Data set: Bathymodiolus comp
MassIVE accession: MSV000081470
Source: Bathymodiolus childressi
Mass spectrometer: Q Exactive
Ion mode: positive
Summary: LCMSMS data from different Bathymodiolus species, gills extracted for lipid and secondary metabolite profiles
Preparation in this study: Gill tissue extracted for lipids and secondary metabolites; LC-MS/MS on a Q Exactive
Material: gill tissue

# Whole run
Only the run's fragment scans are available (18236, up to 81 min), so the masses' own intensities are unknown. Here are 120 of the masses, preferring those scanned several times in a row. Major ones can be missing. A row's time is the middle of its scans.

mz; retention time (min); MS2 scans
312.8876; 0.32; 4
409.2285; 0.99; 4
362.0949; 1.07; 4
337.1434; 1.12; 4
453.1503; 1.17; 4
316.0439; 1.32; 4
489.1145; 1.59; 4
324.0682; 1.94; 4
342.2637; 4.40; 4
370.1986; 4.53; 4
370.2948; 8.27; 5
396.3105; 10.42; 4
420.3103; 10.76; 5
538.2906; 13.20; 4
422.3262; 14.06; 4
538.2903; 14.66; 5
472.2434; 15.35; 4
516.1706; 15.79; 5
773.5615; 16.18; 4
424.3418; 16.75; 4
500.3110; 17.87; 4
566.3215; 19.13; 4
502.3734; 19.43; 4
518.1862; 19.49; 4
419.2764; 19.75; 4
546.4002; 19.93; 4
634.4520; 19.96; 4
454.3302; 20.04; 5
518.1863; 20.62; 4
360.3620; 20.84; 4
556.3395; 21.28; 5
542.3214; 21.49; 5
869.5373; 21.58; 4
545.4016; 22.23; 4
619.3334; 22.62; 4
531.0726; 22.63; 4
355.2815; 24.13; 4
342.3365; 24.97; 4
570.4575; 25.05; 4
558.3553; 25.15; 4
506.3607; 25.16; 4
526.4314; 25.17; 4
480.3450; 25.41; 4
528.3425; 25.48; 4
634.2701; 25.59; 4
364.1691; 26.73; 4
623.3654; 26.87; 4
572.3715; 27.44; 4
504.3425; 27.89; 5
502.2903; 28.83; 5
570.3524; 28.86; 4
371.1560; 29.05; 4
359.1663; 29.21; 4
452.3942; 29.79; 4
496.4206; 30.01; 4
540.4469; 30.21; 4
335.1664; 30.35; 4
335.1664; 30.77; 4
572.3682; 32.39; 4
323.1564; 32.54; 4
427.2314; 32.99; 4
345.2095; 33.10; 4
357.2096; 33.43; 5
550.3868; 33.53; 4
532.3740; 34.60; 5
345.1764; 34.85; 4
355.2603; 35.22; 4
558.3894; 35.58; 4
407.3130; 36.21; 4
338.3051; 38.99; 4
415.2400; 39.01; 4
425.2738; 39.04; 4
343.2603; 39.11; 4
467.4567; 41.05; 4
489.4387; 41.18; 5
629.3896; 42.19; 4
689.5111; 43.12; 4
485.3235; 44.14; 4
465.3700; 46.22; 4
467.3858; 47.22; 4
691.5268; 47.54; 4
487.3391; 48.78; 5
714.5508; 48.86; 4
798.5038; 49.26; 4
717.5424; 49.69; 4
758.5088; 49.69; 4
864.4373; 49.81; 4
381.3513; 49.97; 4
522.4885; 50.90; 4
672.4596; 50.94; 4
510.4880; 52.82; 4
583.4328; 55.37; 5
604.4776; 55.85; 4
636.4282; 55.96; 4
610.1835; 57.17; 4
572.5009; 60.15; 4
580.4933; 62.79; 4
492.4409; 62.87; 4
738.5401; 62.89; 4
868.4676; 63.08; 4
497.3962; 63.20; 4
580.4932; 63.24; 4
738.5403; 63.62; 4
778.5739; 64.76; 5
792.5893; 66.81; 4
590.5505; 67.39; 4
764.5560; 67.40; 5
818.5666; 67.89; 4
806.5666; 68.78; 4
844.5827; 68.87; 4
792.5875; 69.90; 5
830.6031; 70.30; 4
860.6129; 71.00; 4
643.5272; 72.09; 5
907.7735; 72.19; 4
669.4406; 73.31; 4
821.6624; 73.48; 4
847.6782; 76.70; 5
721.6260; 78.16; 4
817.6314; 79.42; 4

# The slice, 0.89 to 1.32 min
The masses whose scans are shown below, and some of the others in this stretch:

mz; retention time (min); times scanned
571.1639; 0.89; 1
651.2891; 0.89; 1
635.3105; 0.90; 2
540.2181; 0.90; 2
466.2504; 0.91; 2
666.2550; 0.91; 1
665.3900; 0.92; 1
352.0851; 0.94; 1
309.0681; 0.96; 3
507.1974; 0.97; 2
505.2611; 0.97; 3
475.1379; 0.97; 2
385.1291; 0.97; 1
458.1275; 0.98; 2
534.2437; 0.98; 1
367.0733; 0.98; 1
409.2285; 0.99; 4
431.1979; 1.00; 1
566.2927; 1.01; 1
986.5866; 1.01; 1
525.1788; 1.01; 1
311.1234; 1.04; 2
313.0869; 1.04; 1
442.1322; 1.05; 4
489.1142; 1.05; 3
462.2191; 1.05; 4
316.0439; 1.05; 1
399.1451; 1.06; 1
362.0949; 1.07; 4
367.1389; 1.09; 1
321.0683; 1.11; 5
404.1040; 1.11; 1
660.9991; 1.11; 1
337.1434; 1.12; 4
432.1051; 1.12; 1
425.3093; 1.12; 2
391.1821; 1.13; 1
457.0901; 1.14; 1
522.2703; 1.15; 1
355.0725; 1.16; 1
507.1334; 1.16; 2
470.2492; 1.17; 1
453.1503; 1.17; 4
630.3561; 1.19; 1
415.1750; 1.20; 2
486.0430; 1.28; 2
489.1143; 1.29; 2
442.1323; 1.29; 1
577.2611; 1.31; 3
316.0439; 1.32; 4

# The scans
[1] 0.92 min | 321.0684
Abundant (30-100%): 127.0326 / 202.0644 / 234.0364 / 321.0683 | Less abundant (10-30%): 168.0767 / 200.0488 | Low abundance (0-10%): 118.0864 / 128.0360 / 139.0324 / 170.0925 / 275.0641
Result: Likely formula C10H16N4O4S2 ([M+H]+, ion C10H17N4O4S2+). Estimated probability 0.91. Likely class: Carboxylic acids and derivatives.
Structure candidates for C10H16N4O4S2 [M+H]+, most likely first: 0.21 Cn1cnc(SSCC(N)C(=O)O)c1CC(N)C(=O)O (in silico); 0.79 other
Peak assignments: 127.0326: C5H7N2S+; 168.0767: C7H10N3O2+; 170.0925: C7H12N3O2+; 200.0488: C7H10N3O2S+; 202.0644: C7H12N3O2S+; 234.0364: C7H12N3O2S2+ (C3H5NO2 lost); 321.0683: precursor

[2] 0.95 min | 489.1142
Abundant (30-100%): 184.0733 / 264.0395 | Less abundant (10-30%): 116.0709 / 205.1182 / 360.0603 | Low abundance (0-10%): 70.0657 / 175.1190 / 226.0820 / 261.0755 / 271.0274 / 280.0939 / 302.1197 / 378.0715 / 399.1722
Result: [M+H]+ of C14H26N4O11P2. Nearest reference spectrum Citicoline, C[N+](C)(C)CCOP(=O)([O-])OP(=O)(O)OCC1OC(n2ccc(N)nc2=O)C(O)C1O; the fit is partial, so an isomer is as likely. (Pyrimidine nucleotides).
Peak assignments: 184.0733: C5H15NO4P+; 226.0820: C9H12N3O4+; 280.0939: C12H14N3O5+; 360.0603: C12H15N3O8P+

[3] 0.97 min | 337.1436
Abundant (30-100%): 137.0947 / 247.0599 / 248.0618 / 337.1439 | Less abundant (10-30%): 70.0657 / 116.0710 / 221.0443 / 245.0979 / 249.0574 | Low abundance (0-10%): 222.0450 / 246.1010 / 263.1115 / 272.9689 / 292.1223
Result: Ion formula probably C14H21N6O2S+. Another ion of the same compound would help confirm this. Estimated probability 0.66.
Peak assignments: 70.0657: C4H8N+; 116.0710: C5H10NO2+; 137.0947: C7H11N3+•; 222.0450: C8H8N5OS+; 245.0979: C13H15N3S+•; 248.0618: C12H12N2O2S+•; 249.0574: C11H11N3O2S+•; 337.1439: precursor

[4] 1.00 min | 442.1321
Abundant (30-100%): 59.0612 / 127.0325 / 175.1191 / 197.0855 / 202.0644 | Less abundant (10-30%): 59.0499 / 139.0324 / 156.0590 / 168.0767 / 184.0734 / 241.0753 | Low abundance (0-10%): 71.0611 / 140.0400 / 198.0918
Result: Composition C16H24N7O4S2+; not identified further. Another ion of the same compound would help confirm this. Estimated probability 0.92.
Peak assignments: 59.0499: C3H7O+; 59.0612: C2H7N2+; 71.0611: C3H7N2+; 127.0325: C5H7N2S+; 139.0324: C6H7N2S+; 156.0590: C6H10N3S+; 168.0767: C7H10N3O2+; 175.1191: C6H15N4O2+; 202.0644: C7H12N3O2S+; 241.0753: C9H13N4O2S+

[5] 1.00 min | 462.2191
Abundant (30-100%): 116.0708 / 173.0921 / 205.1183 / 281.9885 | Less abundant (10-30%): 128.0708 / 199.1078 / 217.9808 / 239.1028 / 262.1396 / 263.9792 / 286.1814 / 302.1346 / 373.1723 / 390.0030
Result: Likely formula C18H31N5O9 ([M+H]+, ion C18H32N5O9+). This scan alone may not settle the call. Estimated probability 0.86.
Structure candidates for C18H31N5O9 [M+H]+, most likely first: 0.28 Ala-gamma-Glu-meso-Dap-Ala, CC(N)C(=O)NC(CCC(=O)NC(CCCC(N)C(=O)O)C(=O)NC(C)C(=O)O)C(=O)O; 0.72 other
Peak assignments: 116.0708: C5H10NO2+; 128.0708: C6H10NO2+; 173.0921: C7H13N2O3+; 199.1078: C9H15N2O3+; 205.1183: C8H17N2O4+; 239.1028: C11H15N2O4+; 262.1396: C10H20N3O5+; 302.1346: C12H20N3O6+; 373.1723: C15H25N4O7+ (C3H7NO2 lost)

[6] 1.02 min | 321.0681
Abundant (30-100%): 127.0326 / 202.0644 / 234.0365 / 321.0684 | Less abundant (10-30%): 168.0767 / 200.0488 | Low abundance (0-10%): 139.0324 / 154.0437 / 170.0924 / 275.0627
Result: Likely formula C10H16N4O4S2 ([M+H]+, ion C10H17N4O4S2+). Estimated probability 0.91. Likely class: Carboxylic acids and derivatives.
Structure candidates for C10H16N4O4S2 [M+H]+, most likely first: 0.21 Cn1cnc(SSCC(N)C(=O)O)c1CC(N)C(=O)O (in silico); 0.79 other
Peak assignments: 127.0326: C5H7N2S+; 168.0767: C7H10N3O2+; 170.0924: C7H12N3O2+; 200.0488: C7H10N3O2S+; 202.0644: C7H12N3O2S+; 234.0365: C7H12N3O2S2+ (C3H5NO2 lost); 321.0684: precursor

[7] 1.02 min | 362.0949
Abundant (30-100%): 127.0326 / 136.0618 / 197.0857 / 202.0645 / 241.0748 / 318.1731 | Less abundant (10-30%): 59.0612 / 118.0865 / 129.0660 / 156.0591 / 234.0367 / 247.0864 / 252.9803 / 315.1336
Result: Ion formula probably C12H20N5O4S2+. Another ion of the same compound would help confirm this. Estimated probability 0.85.
Peak assignments: 59.0612: C2H7N2+; 118.0865: C5H12NO2+; 127.0326: C5H7N2S+; 129.0660: C5H9N2O2+; 156.0591: C6H10N3S+; 202.0645: C7H12N3O2S+; 234.0367: C7H12N3O2S2+; 247.0864: C8H15N4O3S+

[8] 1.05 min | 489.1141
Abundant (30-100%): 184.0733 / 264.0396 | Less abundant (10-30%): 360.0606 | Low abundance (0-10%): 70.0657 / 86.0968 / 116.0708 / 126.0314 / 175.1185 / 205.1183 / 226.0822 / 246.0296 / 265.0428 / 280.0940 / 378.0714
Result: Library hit: Citicoline; C14H26N4O11P2; [M+H]+; C[N+](C)(C)CCOP(=O)([O-])OP(=O)(O)OCC1OC(n2ccc(N)nc2=O)C(O)C1O. Regioisomers cannot be ruled out by MS2. Class: Nucleosides, nucleotides, and analogues > Pyrimidine nucleotides.
Peak assignments: 86.0968: C5H12N+; 184.0733: C5H15NO4P+ phosphocholine head group; 226.0822: C9H12N3O4+; 280.0940: C12H14N3O5+

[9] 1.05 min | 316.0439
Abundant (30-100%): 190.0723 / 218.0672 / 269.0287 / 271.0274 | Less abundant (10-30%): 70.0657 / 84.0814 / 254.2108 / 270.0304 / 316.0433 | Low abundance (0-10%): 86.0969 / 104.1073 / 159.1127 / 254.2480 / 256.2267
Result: Precursor loses H3PO4 to 218.0672. By mass alone: 104.1073 C5H14NO+, 86.0969 C5H12N+, 84.0814 C5H10N+, 70.0657 C4H8N+.

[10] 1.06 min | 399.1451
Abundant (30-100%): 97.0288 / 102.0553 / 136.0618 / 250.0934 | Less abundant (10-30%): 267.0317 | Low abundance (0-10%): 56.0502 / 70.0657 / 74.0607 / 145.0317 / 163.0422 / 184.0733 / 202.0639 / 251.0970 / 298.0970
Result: C15H22N6O5S, seen as [M+H]+. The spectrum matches S-adenosyl-L-methionine, C[S+](CCC(N)C(=O)[O-])CC1OC(n2cnc3c(N)ncnc32)C(O)C1O (MSI level 2). Belongs to Nucleosides, nucleotides, and analogues / 5-deoxyribonucleosides.
Peak assignments: 56.0502: C3H6N+; 74.0607: C3H8NO+; 97.0288: C5H5O2+; 102.0553: C4H8NO2+; 145.0317: C6H9O2S+; 250.0934: C10H12N5O3+; 298.0970: C11H16N5O3S+

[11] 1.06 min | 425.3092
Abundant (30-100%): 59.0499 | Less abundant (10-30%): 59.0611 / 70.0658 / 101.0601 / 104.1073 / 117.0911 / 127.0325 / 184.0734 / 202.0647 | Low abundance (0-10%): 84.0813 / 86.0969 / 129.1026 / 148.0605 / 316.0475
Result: By mass alone: 129.1026 C6H13N2O+, 117.0911 C6H13O2+, 104.1073 C5H14NO+, 101.0601 C5H9O2+, 86.0969 C5H12N+, 84.0813 C5H10N+, 70.0658 C4H8N+.

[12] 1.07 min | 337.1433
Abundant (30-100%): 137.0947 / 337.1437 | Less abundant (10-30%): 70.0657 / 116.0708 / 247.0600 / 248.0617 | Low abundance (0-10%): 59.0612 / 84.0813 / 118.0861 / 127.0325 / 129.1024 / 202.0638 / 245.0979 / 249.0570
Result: By mass alone: 129.1024 C6H13N2O+, 118.0861 C5H12NO2+, 116.0708 C5H10NO2+, 84.0813 C5H10N+, 70.0657 C4H8N+.

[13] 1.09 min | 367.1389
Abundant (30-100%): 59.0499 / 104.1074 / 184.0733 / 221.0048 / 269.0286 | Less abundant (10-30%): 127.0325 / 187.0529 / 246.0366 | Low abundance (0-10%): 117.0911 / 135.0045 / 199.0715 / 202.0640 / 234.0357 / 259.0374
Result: Possibly a dimer of the ion at 184.0733. By mass alone: 117.0911 C6H13O2+, 104.1074 C5H14NO+.

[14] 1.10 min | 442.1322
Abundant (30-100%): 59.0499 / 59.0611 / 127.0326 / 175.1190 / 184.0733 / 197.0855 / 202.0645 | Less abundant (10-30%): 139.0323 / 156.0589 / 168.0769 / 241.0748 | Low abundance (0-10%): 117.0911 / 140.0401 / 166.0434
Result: By mass alone: 168.0769 C7H10N3O2+, 117.0911 C6H13O2+.

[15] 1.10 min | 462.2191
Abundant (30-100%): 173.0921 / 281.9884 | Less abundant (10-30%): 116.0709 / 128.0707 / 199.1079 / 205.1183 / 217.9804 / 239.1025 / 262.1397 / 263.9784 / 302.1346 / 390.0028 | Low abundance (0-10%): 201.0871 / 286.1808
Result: Likely formula C18H31N5O9 ([M+H]+, ion C18H32N5O9+). Estimated probability 0.94. Likely class: Carboxylic acids and derivatives.
Structure candidates for C18H31N5O9 [M+H]+, most likely first: 0.49 Ala-gamma-Glu-meso-Dap-Ala, CC(N)C(=O)NC(CCC(=O)NC(CCCC(N)C(=O)O)C(=O)NC(C)C(=O)O)C(=O)O; 0.51 other
Peak assignments: 116.0709: C5H10NO2+; 128.0707: C6H10NO2+; 173.0921: C7H13N2O3+; 199.1079: C9H15N2O3+; 201.0871: C8H13N2O4+; 205.1183: C8H17N2O4+; 239.1025: C11H15N2O4+; 262.1397: C10H20N3O5+; 302.1346: C12H20N3O6+

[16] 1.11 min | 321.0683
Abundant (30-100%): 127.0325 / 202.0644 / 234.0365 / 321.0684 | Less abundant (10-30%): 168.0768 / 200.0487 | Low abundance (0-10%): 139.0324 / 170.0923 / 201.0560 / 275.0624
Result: Likely formula C10H16N4O4S2 ([M+H]+, ion C10H17N4O4S2+). Estimated probability 0.91. Likely class: Carboxylic acids and derivatives.
Structure candidates for C10H16N4O4S2 [M+H]+, most likely first: 0.21 Cn1cnc(SSCC(N)C(=O)O)c1CC(N)C(=O)O (in silico); 0.79 other
Peak assignments: 127.0325: C5H7N2S+; 168.0768: C7H10N3O2+; 170.0923: C7H12N3O2+; 200.0487: C7H10N3O2S+; 202.0644: C7H12N3O2S+; 234.0365: C7H12N3O2S2+ (C3H5NO2 lost); 321.0684: precursor

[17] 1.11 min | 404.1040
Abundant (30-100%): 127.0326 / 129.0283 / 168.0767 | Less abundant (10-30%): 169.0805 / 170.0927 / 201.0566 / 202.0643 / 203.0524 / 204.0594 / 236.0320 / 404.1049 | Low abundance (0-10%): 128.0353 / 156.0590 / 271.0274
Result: By mass alone: 170.0927 C7H12N3O2+, 168.0767 C7H10N3O2+.

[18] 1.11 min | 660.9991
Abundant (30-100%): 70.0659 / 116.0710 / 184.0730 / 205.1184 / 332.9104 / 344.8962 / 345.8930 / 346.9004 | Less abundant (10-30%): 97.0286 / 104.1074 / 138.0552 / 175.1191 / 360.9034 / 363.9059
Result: By mass alone: 138.0552 C7H8NO2+, 116.0710 C5H10NO2+, 104.1074 C5H14NO+, 97.0286 C5H5O2+, 70.0659 C4H8N+.

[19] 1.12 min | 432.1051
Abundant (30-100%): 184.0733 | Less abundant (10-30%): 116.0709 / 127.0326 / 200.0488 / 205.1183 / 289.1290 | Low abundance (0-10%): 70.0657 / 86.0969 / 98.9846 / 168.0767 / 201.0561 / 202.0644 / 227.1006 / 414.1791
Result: By mass alone: 168.0767 C7H10N3O2+, 116.0709 C5H10NO2+, 86.0969 C5H12N+.

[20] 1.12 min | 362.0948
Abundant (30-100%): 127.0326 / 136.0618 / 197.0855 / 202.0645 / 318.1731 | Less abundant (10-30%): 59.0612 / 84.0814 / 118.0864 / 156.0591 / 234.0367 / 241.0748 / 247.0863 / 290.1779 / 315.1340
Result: Ion formula probably C12H20N5O4S2+. Another ion of the same compound would help confirm this. Estimated probability 0.88.
Peak assignments: 59.0612: C2H7N2+; 84.0814: C5H10N+; 118.0864: C5H12NO2+; 127.0326: C5H7N2S+; 156.0591: C6H10N3S+; 202.0645: C7H12N3O2S+; 234.0367: C7H12N3O2S2+; 247.0863: C8H15N4O3S+

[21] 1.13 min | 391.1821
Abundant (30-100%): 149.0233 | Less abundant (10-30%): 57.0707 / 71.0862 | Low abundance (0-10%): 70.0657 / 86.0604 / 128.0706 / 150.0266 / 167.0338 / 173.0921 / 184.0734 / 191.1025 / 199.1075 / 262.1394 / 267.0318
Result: Tentatively alanyl-gamma-glutamyl-meso-diaminopimelic acid, CC(N)C(=O)NC(CCC(=O)NC(CCCC(N)C(=O)O)C(=O)O)C(=O)O or a related isomer (C15H26N4O8, [M+H]+). This scan alone may not settle the call. Estimated probability 0.50.
Peak assignments: 57.0707: C4H9+; 71.0862: C5H11+; 128.0706: C6H10NO2+; 149.0233: C8H5O3+; 167.0338: C8H7O4+; 173.0921: C7H13N2O3+; 191.1025: C7H15N2O4+; 199.1075: C9H15N2O3+

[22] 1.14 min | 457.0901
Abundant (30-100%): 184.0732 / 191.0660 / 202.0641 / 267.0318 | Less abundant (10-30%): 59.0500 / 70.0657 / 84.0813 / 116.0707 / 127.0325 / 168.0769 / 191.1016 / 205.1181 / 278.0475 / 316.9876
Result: By mass alone: 168.0769 C7H10N3O2+, 116.0707 C5H10NO2+, 84.0813 C5H10N+, 70.0657 C4H8N+.

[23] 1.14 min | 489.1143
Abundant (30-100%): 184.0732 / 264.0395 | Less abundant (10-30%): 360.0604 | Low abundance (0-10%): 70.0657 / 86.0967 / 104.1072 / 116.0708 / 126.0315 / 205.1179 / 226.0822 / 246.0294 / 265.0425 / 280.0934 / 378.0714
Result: [M+H]+, C14H26N4O11P2, C[N+](C)(C)CCOP(=O)([O-])OP(=O)(O)OCC1OC(n2ccc(N)nc2=O)C(O)C1O, Citicoline [level 2]. Class: Nucleosides, nucleotides, and analogues > Pyrimidine nucleotides.
Peak assignments: 86.0967: C5H12N+; 104.1072: C5H14NO+ choline; 184.0732: C5H15NO4P+ phosphocholine head group; 226.0822: C9H12N3O4+; 246.0294: C5H14NO6P2+; 280.0934: C12H14N3O5+; 360.0604: C12H15N3O8P+

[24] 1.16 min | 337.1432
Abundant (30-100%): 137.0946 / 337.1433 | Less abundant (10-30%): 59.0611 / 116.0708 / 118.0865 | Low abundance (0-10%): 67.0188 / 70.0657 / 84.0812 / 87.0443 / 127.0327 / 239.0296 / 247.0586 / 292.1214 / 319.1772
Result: By mass alone: 118.0865 C5H12NO2+, 116.0708 C5H10NO2+, 87.0443 C4H7O2+, 84.0812 C5H10N+, 70.0657 C4H8N+, 59.0611 C2H7N2+.

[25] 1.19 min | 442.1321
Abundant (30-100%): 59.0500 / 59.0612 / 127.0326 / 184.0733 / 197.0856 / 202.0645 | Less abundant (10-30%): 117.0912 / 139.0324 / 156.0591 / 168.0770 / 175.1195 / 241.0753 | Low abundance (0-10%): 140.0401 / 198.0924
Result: By mass alone: 168.0770 C7H10N3O2+, 117.0912 C6H13O2+.

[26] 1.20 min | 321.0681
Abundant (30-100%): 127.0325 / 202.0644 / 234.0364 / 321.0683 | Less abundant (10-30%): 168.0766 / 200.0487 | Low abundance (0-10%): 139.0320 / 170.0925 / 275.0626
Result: Likely formula C10H16N4O4S2 ([M+H]+, ion C10H17N4O4S2+). Estimated probability 0.91. Likely class: Carboxylic acids and derivatives.
Structure candidates for C10H16N4O4S2 [M+H]+, most likely first: 0.21 Cn1cnc(SSCC(N)C(=O)O)c1CC(N)C(=O)O (in silico); 0.79 other
Peak assignments: 127.0325: C5H7N2S+; 168.0766: C7H10N3O2+; 170.0925: C7H12N3O2+; 200.0487: C7H10N3O2S+; 202.0644: C7H12N3O2S+; 234.0364: C7H12N3O2S2+ (C3H5NO2 lost); 321.0683: precursor

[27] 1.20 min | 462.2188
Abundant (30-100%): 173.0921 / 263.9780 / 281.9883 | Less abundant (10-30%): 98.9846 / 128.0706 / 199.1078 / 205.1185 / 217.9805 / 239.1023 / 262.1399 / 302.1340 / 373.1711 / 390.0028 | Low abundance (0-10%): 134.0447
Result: Likely formula C18H31N5O9 ([M+H]+, ion C18H32N5O9+). Estimated probability 0.96. Likely class: Carboxylic acids and derivatives.
Structure candidates for C18H31N5O9 [M+H]+, most likely first: 0.49 Ala-gamma-Glu-meso-Dap-Ala, CC(N)C(=O)NC(CCC(=O)NC(CCCC(N)C(=O)O)C(=O)NC(C)C(=O)O)C(=O)O; 0.51 other
Peak assignments: 128.0706: C6H10NO2+; 134.0447: C4H8NO4+; 173.0921: C7H13N2O3+; 199.1078: C9H15N2O3+; 205.1185: C8H17N2O4+; 262.1399: C10H20N3O5+

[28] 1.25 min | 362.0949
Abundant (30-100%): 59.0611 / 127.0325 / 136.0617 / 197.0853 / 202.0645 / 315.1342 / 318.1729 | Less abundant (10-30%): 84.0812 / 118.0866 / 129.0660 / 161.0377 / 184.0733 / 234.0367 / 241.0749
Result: Ion formula probably C12H20N5O4S2+. Another ion of the same compound would help confirm this. Estimated probability 0.88.
Peak assignments: 59.0611: C2H7N2+; 84.0812: C5H10N+; 118.0866: C5H12NO2+; 127.0325: C5H7N2S+; 129.0660: C5H9N2O2+; 161.0377: C5H9N2O2S+; 202.0645: C7H12N3O2S+; 234.0367: C7H12N3O2S2+

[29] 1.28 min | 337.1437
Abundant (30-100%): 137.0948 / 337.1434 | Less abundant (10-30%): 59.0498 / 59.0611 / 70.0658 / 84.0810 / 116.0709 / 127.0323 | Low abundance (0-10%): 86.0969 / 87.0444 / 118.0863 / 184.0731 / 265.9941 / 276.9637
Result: Ion formula probably C14H21N6O2S+. Another ion of the same compound would help confirm this. Estimated probability 0.58.
Peak assignments: 59.0498: C3H7O+; 59.0611: C2H7N2+; 70.0658: C4H8N+; 84.0810: C5H10N+; 86.0969: C5H12N+; 87.0444: C4H7O2+; 116.0709: C5H10NO2+; 118.0863: C5H12NO2+; 127.0323: C5H7N2S+; 137.0948: C7H11N3+•; 337.1434: precursor

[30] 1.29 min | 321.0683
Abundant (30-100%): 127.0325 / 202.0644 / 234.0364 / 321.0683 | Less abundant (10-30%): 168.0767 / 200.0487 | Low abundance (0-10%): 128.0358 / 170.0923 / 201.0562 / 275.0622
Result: Likely formula C10H16N4O4S2 ([M+H]+, ion C10H17N4O4S2+). Estimated probability 0.91. Likely class: Carboxylic acids and derivatives.
Structure candidates for C10H16N4O4S2 [M+H]+, most likely first: 0.21 Cn1cnc(SSCC(N)C(=O)O)c1CC(N)C(=O)O (in silico); 0.79 other
Peak assignments: 127.0325: C5H7N2S+; 168.0767: C7H10N3O2+; 170.0923: C7H12N3O2+; 200.0487: C7H10N3O2S+; 202.0644: C7H12N3O2S+; 234.0364: C7H12N3O2S2+ (C3H5NO2 lost); 321.0683: precursor

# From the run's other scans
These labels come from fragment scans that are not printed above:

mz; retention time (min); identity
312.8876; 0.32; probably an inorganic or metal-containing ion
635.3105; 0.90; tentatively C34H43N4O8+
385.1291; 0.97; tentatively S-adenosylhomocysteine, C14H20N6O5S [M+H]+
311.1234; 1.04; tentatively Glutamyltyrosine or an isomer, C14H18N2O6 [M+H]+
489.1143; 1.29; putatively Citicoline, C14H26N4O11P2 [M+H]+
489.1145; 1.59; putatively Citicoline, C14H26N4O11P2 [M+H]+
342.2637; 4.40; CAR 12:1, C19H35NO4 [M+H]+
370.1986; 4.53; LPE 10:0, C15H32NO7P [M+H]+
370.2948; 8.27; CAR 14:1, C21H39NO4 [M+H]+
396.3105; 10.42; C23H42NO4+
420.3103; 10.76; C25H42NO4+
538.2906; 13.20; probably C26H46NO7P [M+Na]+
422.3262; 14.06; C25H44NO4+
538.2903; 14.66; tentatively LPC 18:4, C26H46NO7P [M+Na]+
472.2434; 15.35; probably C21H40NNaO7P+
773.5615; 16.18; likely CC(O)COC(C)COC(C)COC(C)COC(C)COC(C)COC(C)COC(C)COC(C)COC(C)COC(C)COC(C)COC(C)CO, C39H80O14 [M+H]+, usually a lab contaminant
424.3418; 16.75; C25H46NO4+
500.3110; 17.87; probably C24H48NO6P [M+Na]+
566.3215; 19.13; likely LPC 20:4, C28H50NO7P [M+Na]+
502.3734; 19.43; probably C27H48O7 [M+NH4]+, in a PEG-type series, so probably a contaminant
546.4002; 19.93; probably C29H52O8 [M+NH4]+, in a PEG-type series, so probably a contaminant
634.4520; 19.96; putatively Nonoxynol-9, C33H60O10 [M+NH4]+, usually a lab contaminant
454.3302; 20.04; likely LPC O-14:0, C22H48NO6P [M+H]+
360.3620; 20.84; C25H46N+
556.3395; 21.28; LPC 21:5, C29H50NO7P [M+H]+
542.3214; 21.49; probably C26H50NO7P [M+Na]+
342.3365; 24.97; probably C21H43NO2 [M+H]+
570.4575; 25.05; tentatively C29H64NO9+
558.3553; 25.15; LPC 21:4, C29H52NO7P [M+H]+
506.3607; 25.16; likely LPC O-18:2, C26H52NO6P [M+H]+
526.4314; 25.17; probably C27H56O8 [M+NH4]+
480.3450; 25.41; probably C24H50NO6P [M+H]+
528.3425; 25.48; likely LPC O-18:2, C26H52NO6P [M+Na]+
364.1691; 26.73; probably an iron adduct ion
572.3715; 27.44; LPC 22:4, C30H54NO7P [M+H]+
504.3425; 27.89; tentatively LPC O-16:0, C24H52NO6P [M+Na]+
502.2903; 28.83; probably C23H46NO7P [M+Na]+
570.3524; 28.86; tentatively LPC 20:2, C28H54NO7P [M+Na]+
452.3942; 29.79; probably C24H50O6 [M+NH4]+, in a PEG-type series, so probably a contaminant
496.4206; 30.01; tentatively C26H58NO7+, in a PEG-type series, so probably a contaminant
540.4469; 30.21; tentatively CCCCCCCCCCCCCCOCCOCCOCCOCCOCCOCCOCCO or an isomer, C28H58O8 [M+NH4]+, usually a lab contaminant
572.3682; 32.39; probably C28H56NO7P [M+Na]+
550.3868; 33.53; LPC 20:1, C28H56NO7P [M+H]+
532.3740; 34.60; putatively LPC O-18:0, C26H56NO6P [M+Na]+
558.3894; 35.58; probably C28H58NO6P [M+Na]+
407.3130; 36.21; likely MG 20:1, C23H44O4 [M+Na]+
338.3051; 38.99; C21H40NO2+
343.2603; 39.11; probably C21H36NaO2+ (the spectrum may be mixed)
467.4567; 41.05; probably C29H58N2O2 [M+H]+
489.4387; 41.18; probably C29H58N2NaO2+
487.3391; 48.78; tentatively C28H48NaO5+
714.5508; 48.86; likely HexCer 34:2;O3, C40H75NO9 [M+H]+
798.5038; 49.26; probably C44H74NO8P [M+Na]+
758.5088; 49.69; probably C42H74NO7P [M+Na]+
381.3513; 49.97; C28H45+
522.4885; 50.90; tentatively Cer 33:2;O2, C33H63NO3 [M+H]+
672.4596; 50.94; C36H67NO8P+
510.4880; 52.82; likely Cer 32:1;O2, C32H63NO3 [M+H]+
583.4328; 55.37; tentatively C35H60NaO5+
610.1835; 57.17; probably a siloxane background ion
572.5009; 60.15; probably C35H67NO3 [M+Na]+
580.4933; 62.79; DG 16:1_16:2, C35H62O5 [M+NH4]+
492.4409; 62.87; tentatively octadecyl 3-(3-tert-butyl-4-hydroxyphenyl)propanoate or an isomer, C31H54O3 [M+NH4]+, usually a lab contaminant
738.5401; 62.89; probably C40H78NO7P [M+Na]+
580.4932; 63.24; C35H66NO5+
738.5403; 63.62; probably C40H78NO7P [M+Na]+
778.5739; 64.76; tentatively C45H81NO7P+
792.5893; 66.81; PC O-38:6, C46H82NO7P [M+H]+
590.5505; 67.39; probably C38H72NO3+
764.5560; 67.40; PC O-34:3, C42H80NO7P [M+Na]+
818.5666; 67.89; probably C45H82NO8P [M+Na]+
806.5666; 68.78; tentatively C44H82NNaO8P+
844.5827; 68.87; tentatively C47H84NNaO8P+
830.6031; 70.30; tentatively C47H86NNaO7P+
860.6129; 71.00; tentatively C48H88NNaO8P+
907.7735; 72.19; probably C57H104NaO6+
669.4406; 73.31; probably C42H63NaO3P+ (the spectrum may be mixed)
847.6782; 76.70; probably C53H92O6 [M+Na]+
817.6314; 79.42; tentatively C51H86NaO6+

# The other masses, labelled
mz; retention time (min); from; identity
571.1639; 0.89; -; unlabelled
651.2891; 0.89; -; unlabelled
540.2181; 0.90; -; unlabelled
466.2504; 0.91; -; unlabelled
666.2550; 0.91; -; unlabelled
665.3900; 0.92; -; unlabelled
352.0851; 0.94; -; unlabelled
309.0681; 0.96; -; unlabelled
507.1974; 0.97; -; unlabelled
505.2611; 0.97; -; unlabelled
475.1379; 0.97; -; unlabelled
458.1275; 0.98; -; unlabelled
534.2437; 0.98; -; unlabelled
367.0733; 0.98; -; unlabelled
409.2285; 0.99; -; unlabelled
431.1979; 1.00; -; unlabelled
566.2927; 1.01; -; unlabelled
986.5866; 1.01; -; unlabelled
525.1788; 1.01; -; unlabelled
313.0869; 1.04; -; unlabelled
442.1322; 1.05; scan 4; probably C16H24N7O4S2+
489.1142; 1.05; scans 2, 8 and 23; putatively Citicoline, C14H26N4O11P2 [M+H]+
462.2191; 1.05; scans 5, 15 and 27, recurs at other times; probably C18H31N5O9 [M+H]+ (perhaps background, or a peak's tail)
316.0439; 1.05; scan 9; unlabelled
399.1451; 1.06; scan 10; putatively S-adenosyl-L-methionine, C15H22N6O5S [M+H]+
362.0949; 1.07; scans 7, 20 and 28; tentatively C12H20N5O4S2+
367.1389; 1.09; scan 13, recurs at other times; unlabelled (perhaps background, or a peak's tail)
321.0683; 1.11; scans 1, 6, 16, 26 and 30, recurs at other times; probably C10H16N4O4S2 [M+H]+ (perhaps background, or a peak's tail)
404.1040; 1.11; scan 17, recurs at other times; unlabelled (perhaps background, or a peak's tail)
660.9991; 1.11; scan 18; unlabelled
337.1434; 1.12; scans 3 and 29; tentatively C14H21N6O2S+
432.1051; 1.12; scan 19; unlabelled
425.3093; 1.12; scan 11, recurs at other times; unlabelled (perhaps background, or a peak's tail)
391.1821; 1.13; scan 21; tentatively alanyl-gamma-glutamyl-meso-diaminopimelic acid or an isomer, C15H26N4O8 [M+H]+
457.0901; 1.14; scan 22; unlabelled
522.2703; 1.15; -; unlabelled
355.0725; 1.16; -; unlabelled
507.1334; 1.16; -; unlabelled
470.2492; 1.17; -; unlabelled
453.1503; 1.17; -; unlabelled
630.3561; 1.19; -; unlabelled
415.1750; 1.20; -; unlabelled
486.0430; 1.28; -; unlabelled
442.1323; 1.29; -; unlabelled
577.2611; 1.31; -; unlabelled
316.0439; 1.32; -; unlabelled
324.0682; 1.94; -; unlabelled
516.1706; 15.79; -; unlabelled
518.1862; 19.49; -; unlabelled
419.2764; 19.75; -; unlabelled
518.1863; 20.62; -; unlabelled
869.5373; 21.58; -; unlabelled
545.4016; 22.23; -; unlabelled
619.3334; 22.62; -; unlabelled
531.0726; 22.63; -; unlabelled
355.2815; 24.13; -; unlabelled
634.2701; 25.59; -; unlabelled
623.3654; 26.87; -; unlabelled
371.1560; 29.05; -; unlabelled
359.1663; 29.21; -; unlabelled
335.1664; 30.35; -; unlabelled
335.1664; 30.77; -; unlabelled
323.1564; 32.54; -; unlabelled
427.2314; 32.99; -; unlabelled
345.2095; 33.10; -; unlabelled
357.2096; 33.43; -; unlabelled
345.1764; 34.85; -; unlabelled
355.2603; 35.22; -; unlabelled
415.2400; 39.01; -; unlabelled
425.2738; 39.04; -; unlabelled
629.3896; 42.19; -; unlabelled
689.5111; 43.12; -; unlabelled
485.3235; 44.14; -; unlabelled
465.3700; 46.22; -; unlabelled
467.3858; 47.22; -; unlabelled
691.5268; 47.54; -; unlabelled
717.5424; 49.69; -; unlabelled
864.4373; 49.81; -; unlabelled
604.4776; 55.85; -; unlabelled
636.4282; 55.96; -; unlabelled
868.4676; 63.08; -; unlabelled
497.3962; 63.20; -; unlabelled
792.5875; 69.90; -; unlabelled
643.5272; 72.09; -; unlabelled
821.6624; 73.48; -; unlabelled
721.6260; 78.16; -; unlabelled